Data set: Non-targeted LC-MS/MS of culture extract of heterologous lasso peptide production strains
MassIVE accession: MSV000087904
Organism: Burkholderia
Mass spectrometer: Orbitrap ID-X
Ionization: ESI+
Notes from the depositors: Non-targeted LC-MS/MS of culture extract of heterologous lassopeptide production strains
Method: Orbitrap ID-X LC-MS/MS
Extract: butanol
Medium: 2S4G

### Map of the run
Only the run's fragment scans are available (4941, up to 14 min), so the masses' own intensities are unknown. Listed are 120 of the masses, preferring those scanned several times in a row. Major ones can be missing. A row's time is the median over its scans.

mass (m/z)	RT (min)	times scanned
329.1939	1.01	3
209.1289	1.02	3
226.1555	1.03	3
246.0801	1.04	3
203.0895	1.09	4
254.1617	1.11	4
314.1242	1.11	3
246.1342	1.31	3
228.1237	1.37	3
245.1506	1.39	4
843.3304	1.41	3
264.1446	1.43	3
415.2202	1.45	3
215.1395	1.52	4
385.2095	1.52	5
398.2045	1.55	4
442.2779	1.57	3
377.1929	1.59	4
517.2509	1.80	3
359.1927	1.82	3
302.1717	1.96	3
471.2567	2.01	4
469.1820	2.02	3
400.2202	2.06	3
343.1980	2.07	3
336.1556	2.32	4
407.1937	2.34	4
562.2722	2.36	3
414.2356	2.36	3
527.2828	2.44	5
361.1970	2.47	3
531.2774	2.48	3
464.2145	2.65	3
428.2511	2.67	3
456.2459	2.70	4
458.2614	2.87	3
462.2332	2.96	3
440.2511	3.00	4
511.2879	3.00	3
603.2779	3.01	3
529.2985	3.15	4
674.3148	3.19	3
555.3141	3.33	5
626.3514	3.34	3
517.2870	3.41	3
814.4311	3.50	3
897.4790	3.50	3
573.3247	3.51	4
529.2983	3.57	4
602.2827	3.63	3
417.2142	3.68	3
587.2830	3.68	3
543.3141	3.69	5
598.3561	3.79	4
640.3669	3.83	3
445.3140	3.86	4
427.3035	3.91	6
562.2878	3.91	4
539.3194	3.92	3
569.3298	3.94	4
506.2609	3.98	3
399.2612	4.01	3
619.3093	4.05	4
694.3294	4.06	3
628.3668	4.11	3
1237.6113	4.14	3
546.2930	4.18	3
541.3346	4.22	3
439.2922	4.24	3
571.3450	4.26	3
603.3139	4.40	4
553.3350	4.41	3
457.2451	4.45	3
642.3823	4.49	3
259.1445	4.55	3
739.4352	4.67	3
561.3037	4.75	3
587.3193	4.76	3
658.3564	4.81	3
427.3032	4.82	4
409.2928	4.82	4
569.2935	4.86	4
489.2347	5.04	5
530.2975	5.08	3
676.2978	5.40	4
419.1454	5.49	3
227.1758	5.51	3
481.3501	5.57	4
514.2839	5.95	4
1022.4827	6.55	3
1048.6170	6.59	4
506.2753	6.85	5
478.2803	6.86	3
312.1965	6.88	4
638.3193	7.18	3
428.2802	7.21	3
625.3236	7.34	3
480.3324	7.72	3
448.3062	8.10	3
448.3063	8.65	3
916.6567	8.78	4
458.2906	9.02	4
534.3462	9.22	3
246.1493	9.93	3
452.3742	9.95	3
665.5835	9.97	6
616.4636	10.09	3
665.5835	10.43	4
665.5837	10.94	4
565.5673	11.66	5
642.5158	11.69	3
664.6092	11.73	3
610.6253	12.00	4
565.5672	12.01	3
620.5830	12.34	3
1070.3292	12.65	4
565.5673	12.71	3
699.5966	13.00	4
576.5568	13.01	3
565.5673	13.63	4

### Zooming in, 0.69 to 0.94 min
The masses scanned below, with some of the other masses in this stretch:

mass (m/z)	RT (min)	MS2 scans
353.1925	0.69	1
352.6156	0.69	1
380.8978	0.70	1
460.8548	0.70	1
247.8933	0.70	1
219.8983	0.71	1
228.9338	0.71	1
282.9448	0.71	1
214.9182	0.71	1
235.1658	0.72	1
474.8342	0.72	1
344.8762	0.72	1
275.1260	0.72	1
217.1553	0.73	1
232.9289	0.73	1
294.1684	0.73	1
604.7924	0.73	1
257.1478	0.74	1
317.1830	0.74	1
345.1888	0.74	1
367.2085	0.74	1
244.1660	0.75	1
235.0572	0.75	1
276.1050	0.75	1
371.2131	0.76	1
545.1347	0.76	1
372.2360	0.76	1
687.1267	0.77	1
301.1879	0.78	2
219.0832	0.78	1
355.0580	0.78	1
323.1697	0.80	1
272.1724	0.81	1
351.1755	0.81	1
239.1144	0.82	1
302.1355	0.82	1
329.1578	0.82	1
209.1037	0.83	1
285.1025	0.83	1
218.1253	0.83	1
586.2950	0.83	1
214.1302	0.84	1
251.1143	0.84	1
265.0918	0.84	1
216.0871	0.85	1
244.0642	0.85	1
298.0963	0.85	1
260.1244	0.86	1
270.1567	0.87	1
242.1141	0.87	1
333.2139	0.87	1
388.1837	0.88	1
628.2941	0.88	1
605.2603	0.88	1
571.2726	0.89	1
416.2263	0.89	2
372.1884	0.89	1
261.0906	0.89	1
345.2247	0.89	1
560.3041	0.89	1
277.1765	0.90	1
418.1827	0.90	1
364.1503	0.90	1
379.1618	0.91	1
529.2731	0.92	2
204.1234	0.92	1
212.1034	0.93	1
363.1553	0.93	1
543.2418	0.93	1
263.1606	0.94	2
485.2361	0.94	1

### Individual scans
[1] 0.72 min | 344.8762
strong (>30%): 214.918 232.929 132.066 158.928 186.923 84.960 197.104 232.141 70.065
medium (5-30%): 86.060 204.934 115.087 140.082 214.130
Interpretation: Reads as inorganic or metal-containing ion. This scan alone may not settle the call. (p = 0.78)

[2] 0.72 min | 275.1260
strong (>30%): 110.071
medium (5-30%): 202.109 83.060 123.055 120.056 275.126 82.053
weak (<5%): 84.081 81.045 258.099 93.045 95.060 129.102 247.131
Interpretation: Small ions: 123.055 C6H7N2O+, 120.056 C6H6N3+, 110.071 C5H8N3+, 83.060 C4H7N2+. Possible markers: 110.071 (histidine immonium). Ranked ion formulas (unconfirmed): C12H15N6O2+ 0.62. The first would be C12H14N6O2 as [M+H]+. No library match.

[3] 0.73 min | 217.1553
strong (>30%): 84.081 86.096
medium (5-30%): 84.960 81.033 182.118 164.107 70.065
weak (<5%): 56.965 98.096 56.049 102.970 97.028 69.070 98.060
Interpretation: C10H21N2O3+; most likely C10H20N2O3 as [M+H]+. No structure assigned. (p = 0.86)

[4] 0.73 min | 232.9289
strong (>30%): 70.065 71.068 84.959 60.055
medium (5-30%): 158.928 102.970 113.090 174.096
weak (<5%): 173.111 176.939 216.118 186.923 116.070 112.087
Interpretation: Losses from the precursor: C2H2O3 to 158.928. Formula: undetermined. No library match.

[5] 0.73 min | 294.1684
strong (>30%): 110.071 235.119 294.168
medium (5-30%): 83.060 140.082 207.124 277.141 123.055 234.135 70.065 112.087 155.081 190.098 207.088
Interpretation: C12H20N7O2+; most likely C12H19N7O2 as [M+H]+. No structure assigned. (p = 0.96)

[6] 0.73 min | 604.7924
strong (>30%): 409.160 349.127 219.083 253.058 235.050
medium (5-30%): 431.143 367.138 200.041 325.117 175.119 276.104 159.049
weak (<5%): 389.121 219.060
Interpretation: Reads as inorganic or metal-containing ion. This scan alone may not settle the call. (p = 0.78)

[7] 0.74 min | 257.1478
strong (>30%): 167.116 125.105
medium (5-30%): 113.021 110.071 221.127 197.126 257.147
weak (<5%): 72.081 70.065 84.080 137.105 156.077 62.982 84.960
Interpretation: C10H22N2NaO4+; most likely C10H22N2O4 as [M+Na]+. No structure assigned. (p = 0.94)

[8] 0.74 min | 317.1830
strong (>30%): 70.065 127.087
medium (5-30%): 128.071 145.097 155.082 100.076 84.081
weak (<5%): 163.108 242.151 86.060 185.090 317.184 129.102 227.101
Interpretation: C13H25N4O5+; most likely C13H24N4O5 as [M+H]+. No structure assigned. (p = 0.97).
Chance of each structure for C13H24N4O5 [M+H]+:
  NCC(=O)N1CCCC1C(=O)NC(CCC(O)CN)C(=O)O (0.19)
  other (0.81)

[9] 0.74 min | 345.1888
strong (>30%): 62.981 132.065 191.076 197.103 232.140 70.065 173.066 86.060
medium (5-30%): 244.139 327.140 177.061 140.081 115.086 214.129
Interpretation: Small ions: 140.081 C6H10N3O+, 132.065 C5H10NO3+, 115.086 C5H11N2O+, 86.060 C4H8NO+, 70.065 C4H8N+. Possible markers: 70.065 (proline immonium). Formula: undetermined. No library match.

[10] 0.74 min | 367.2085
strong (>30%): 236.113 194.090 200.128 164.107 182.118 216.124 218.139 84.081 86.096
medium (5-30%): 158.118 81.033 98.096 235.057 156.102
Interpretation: Small ions: 164.107 C10H14NO+, 158.118 C8H16NO2+, 86.096 C5H12N+, 84.081 C5H10N+, 81.033 C5H5O+. Possible markers: 86.096 (leucine or isoleucine immonium), 84.081 (lysine or pipecolate immonium). Ranked ion formulas (unconfirmed): C15H31N2O8+ 0.17. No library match.

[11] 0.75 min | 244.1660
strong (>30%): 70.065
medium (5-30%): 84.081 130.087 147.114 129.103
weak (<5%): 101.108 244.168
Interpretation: Fragment formulas: 130.087 C6H12NO2+, 84.081 C5H10N+, 70.065 C4H8N+. [M+H]+ of C11H21N3O3; a weak lead is Lysylproline, NCCCCC(N)C(=O)N1CCCC1C(=O)O or something close to it. (p = 0.50). Likely class: Carboxylic acids and derivatives.
Chance of each structure for C11H21N3O3 [M+H]+:
  Lysylproline, NCCCCC(N)C(=O)N1CCCC1C(=O)O (0.08)
  prolyllysine, NCCCCC(NC(=O)C1CCCN1)C(=O)O (0.08)
  other (0.84)

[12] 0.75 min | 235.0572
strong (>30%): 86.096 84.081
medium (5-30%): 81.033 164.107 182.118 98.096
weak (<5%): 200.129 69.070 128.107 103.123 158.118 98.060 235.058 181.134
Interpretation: Small ions: 86.096 C5H12N+, 84.081 C5H10N+, 81.033 C5H5O+. Possible markers: 86.096 (leucine or isoleucine immonium), 84.081 (lysine or pipecolate immonium). Ranked ion formulas (unconfirmed): C8H15N2O2S2+ 0.82. The first would be C8H14N2O2S2 as [M+H]+. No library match.

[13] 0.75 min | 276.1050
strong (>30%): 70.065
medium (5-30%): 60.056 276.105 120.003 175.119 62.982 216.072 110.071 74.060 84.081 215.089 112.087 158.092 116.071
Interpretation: Small ions: 112.087 C5H10N3+, 110.071 C5H8N3+, 84.081 C5H10N+, 74.060 C3H8NO+, 70.065 C4H8N+. Possible markers: 110.071 (histidine immonium), 70.065 (proline immonium). Ranked ion formulas (unconfirmed): C15H18NO2S+ 0.17. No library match.

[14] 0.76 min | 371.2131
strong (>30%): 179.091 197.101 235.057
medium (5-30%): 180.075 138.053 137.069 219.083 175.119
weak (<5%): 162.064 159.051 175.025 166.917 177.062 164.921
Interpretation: Composition C12H28N8NaO4+; not identified further. (p = 1.00)

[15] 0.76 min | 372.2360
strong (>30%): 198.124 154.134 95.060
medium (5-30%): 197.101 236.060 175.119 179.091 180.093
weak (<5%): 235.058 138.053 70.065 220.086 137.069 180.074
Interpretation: Best ion formula, uncertain: C15H30N7O4+. This ion alone may not settle the call. (p = 0.51)

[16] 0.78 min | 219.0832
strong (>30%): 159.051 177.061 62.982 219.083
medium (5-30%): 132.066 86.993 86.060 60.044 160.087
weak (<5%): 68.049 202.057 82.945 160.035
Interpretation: Small ions: 160.087 C9H10N3+, 86.060 C4H8NO+. Formula: undetermined. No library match.

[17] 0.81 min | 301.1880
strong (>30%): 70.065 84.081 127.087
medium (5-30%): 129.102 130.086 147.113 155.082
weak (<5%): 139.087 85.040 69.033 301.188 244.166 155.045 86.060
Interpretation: Peaks explained: 129.102 C6H13N2O+, 127.087 C6H11N2O+, 84.081 C5H10N+, 70.065 C4H8N+. [M+H]+ of C13H24N4O4; a weak lead is glycylprolyllysine, NCCCCC(NC(=O)C1CCCN1C(=O)CN)C(=O)O or something close to it. (p = 0.51)

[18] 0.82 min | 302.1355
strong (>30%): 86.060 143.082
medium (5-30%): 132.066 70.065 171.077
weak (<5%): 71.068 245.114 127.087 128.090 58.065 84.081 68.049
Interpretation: C12H20N3O6+; most likely C12H19N3O6 as [M+H]+. No structure assigned. This scan alone may not settle the call. (p = 0.76).
Chance of each structure for C12H19N3O6 [M+H]+:
  Glypromate, NCC(=O)N1CCCC1C(=O)NC(CCC(=O)O)C(=O)O (0.29)
  Pro-Gly-Glu, O=C(O)CCC(NC(=O)CNC(=O)C1CCCN1)C(=O)O (0.06)
  NCC(=O)N1CC(O)CC1C(=O)N1CC(O)CC1C(=O)O (0.03)
  other (0.62)

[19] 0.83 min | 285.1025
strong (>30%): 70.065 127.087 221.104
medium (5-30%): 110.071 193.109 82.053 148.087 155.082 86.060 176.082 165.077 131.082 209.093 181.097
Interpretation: Small ions: 155.082 C7H11N2O2+, 148.087 C8H10N3+, 127.087 C6H11N2O+, 110.071 C5H8N3+, 70.065 C4H8N+. Possible markers: 110.071 (histidine immonium), 70.065 (proline immonium). Ranked ion formulas (unconfirmed): C11H17N4O3S+ 0.08. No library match.

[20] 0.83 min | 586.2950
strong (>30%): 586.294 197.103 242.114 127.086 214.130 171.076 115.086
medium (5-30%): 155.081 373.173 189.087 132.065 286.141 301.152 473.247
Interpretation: Small ions: 171.076 C7H11N2O3+, 132.065 C5H10NO3+. Formula: undetermined. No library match.

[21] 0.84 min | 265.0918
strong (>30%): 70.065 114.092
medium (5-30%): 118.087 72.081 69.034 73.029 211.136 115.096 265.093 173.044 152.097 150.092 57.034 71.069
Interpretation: Small ions: 73.029 C3H5O2+, 72.081 C4H10N+, 70.065 C4H8N+, 69.034 C4H5O+, 57.034 C3H5O+. Possible markers: 70.065 (proline immonium). Formula: undetermined. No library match.

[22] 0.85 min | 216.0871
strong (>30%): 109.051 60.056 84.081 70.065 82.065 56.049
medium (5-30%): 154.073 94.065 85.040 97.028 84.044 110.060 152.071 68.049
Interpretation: Losses from the precursor: CH2O2 + H2O to 152.071, C5H8O4 to 84.044. C9H14NO5+; most likely C9H13NO5 as [M+H]+. No structure assigned. This scan alone may not settle the call. (p = 0.78)

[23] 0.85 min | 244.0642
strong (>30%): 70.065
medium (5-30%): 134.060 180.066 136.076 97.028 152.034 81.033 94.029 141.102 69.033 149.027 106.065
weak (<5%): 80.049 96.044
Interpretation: Small ions: 136.076 C8H10NO+, 97.028 C5H5O2+, 94.029 C5H4NO+, 81.033 C5H5O+, 70.065 C4H8N+. Possible markers: 70.065 (proline immonium). Ranked ion formulas (unconfirmed): C10H14NO4S+ 0.87. The first would be C10H13NO4S as [M+H]+. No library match.

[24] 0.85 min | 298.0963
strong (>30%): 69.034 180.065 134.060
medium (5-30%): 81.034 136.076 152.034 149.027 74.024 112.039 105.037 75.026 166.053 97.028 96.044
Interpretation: C10H20NO7S+; most likely C10H19NO7S as [M+H]+. No structure assigned. (p = 0.76)

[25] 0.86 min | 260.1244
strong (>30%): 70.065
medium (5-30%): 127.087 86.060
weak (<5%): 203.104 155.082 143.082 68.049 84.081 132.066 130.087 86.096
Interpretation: [M+H]+ of C10H17N3O5; a weak lead is Gly-Pro-Ser, NCC(=O)N1CCCC1C(=O)NC(CO)C(=O)O or something close to it. (p = 0.61)

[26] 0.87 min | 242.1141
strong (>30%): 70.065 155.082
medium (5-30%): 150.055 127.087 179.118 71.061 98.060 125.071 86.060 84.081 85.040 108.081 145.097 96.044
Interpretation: Best ion formula, uncertain: C10H16N3O4+. (p = 0.80)

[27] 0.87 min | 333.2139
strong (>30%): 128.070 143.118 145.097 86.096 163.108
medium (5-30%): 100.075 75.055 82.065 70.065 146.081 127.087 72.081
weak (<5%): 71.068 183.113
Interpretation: Fragments: 145.097 C6H13N2O2+, 143.118 C7H15N2O+, 128.070 C6H10NO2+, 86.096 C5H12N+. C14H29N4O5+; most likely C14H28N4O5 as [M+H]+. No structure assigned. (p = 0.89)

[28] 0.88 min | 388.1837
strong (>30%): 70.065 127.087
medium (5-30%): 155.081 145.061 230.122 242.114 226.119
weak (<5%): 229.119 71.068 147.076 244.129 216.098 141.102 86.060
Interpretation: Fragment formulas: 155.081 C7H11N2O2+, 145.061 C5H9N2O3+, 127.087 C6H11N2O+, 70.065 C4H8N+. C15H26N5O7+; most likely C15H25N5O7 as [M+H]+. No structure assigned. (p = 0.78)

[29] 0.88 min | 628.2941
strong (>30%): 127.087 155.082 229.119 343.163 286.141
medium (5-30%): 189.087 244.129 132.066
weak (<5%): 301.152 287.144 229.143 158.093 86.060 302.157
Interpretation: Small ions: 155.082 C7H11N2O2+, 132.066 C5H10NO3+, 127.087 C6H11N2O+. Formula: undetermined. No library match.

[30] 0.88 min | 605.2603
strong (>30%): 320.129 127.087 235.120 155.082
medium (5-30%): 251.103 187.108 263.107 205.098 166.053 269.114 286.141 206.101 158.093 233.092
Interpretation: Small ions: 158.093 C6H12N3O2+, 155.082 C7H11N2O2+, 127.087 C6H11N2O+. Formula: undetermined. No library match.

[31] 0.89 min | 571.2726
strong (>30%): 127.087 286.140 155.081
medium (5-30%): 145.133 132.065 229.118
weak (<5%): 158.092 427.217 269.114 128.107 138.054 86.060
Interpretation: Best ion formula, uncertain: C24H39N6O10+. This ion alone may not settle the call. (p = 0.81)

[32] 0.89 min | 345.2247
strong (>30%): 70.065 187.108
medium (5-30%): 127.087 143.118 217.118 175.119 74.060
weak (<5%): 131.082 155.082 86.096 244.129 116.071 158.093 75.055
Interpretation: C14H29N6O4+; most likely C14H28N6O4 as [M+H]+. No structure assigned. (p = 0.87)

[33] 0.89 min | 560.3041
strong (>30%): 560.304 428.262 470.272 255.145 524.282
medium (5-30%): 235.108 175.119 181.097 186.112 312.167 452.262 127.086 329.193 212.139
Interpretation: Losses from the precursor: 2 H2O to 524.282, C5H8O4 to 428.262. Formula: undetermined. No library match.

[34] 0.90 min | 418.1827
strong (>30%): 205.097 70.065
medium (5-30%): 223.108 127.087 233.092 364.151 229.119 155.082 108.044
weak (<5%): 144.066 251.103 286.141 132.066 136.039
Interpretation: Losses from the precursor: 3 H2O to 364.151. Ranked ion formulas (unconfirmed): C17H28N3O9+ 0.68. The first would be C17H27N3O9 as [M+H]+. Under C17H28N3O9+: peaks explained: 223.108 C11H15N2O3+, 205.097 C11H13N2O2+, 70.065 C4H8N+. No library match.

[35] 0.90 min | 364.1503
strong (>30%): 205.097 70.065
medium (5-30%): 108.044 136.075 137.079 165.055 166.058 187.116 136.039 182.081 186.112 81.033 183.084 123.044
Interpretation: Small ions: 136.075 C8H10NO+, 123.044 C7H7O2+, 108.044 C6H6NO+, 81.033 C5H5O+, 70.065 C4H8N+. Possible markers: 136.075 (tyrosine immonium), 70.065 (proline immonium). Ranked ion formulas (unconfirmed): C17H22N3O6+ 0.45. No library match.

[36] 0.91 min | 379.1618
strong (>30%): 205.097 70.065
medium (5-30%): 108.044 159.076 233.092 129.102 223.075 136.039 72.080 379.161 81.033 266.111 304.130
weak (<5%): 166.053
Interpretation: Ranked ion formulas (unconfirmed): C17H23N4O6+ 0.52. The first would be C17H22N4O6 as [M+H]+. Under C17H23N4O6+: peaks explained: 233.092 C12H13N2O3+, 205.097 C11H13N2O2+, 159.076 C6H11N2O3+, 129.102 C6H13N2O+, 108.044 C6H6NO+, 70.065 C4H8N+. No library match.

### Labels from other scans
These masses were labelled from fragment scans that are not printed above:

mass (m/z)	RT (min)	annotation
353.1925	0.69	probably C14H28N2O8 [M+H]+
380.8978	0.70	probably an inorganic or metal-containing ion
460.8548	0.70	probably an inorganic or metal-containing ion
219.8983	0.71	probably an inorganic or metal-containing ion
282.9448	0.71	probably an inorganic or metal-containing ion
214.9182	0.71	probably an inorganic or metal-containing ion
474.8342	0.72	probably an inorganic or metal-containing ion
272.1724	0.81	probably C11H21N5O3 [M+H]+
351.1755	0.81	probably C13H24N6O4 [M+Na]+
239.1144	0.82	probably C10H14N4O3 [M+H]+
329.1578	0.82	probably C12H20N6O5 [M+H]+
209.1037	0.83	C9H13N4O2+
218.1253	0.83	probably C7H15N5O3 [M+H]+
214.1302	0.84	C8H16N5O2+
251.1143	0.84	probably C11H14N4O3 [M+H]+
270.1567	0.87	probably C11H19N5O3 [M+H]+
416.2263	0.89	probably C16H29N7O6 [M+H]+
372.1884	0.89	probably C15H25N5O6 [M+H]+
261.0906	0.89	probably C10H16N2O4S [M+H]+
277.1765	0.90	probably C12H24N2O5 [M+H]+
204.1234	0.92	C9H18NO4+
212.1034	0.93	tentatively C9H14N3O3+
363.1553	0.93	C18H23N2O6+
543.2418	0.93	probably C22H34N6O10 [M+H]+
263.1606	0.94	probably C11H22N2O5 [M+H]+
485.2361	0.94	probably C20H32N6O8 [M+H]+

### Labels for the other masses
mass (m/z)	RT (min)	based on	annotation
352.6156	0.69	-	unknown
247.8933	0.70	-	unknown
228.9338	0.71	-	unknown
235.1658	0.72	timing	probably [M+H]+ of the molecule that gives 257.1478 (C10H22N2O4)
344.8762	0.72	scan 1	probably an inorganic or metal-containing ion
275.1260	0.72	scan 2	unknown
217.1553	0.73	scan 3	probably C10H20N2O3 [M+H]+
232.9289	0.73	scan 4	unknown
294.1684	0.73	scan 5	probably C12H19N7O2 [M+H]+
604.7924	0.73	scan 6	probably an inorganic or metal-containing ion
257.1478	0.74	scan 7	probably C10H22N2O4 [M+Na]+
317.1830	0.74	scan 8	probably C13H24N4O5 [M+H]+
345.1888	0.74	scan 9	unknown
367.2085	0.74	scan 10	unknown
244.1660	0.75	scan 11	tentatively Lysylproline or an isomer, C11H21N3O3 [M+H]+
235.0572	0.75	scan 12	unknown
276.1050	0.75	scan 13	unknown
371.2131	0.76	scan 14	C12H28N8NaO4+
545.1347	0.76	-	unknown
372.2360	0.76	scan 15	tentatively C15H30N7O4+
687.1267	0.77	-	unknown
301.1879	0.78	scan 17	tentatively glycylprolyllysine or an isomer, C13H24N4O4 [M+H]+
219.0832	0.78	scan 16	unknown
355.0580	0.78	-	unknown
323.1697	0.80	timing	probably [M+Na]+ of the molecule that gives 301.1879 (tentatively glycylprolyllysine or an isomer)
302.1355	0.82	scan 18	probably C12H19N3O6 [M+H]+
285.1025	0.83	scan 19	unknown
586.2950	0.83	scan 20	unknown
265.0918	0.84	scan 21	unknown
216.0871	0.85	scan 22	probably C9H13NO5 [M+H]+
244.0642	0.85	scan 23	unknown
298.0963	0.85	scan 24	probably C10H19NO7S [M+H]+
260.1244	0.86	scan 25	tentatively Gly-Pro-Ser or an isomer, C10H17N3O5 [M+H]+
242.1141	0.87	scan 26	tentatively C10H16N3O4+
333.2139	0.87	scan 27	probably C14H28N4O5 [M+H]+
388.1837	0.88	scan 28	probably C15H25N5O7 [M+H]+
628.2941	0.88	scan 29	unknown
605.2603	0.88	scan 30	unknown
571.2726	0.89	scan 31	tentatively C24H39N6O10+
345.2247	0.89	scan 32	probably C14H28N6O4 [M+H]+
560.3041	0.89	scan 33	unknown
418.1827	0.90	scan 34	unknown
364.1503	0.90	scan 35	unknown
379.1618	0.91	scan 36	unknown
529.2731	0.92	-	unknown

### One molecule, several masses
- At 0.74 min, 2 masses probably come from one molecule, C10H22N2O4: 257.1478 [M+Na]+ and 235.1658 [M+H]+.
- At 0.78 min, 2 masses probably come from one molecule, tentatively glycylprolyllysine or an isomer (C13H24N4O4): 301.1879 [M+H]+ and 323.1697 [M+Na]+.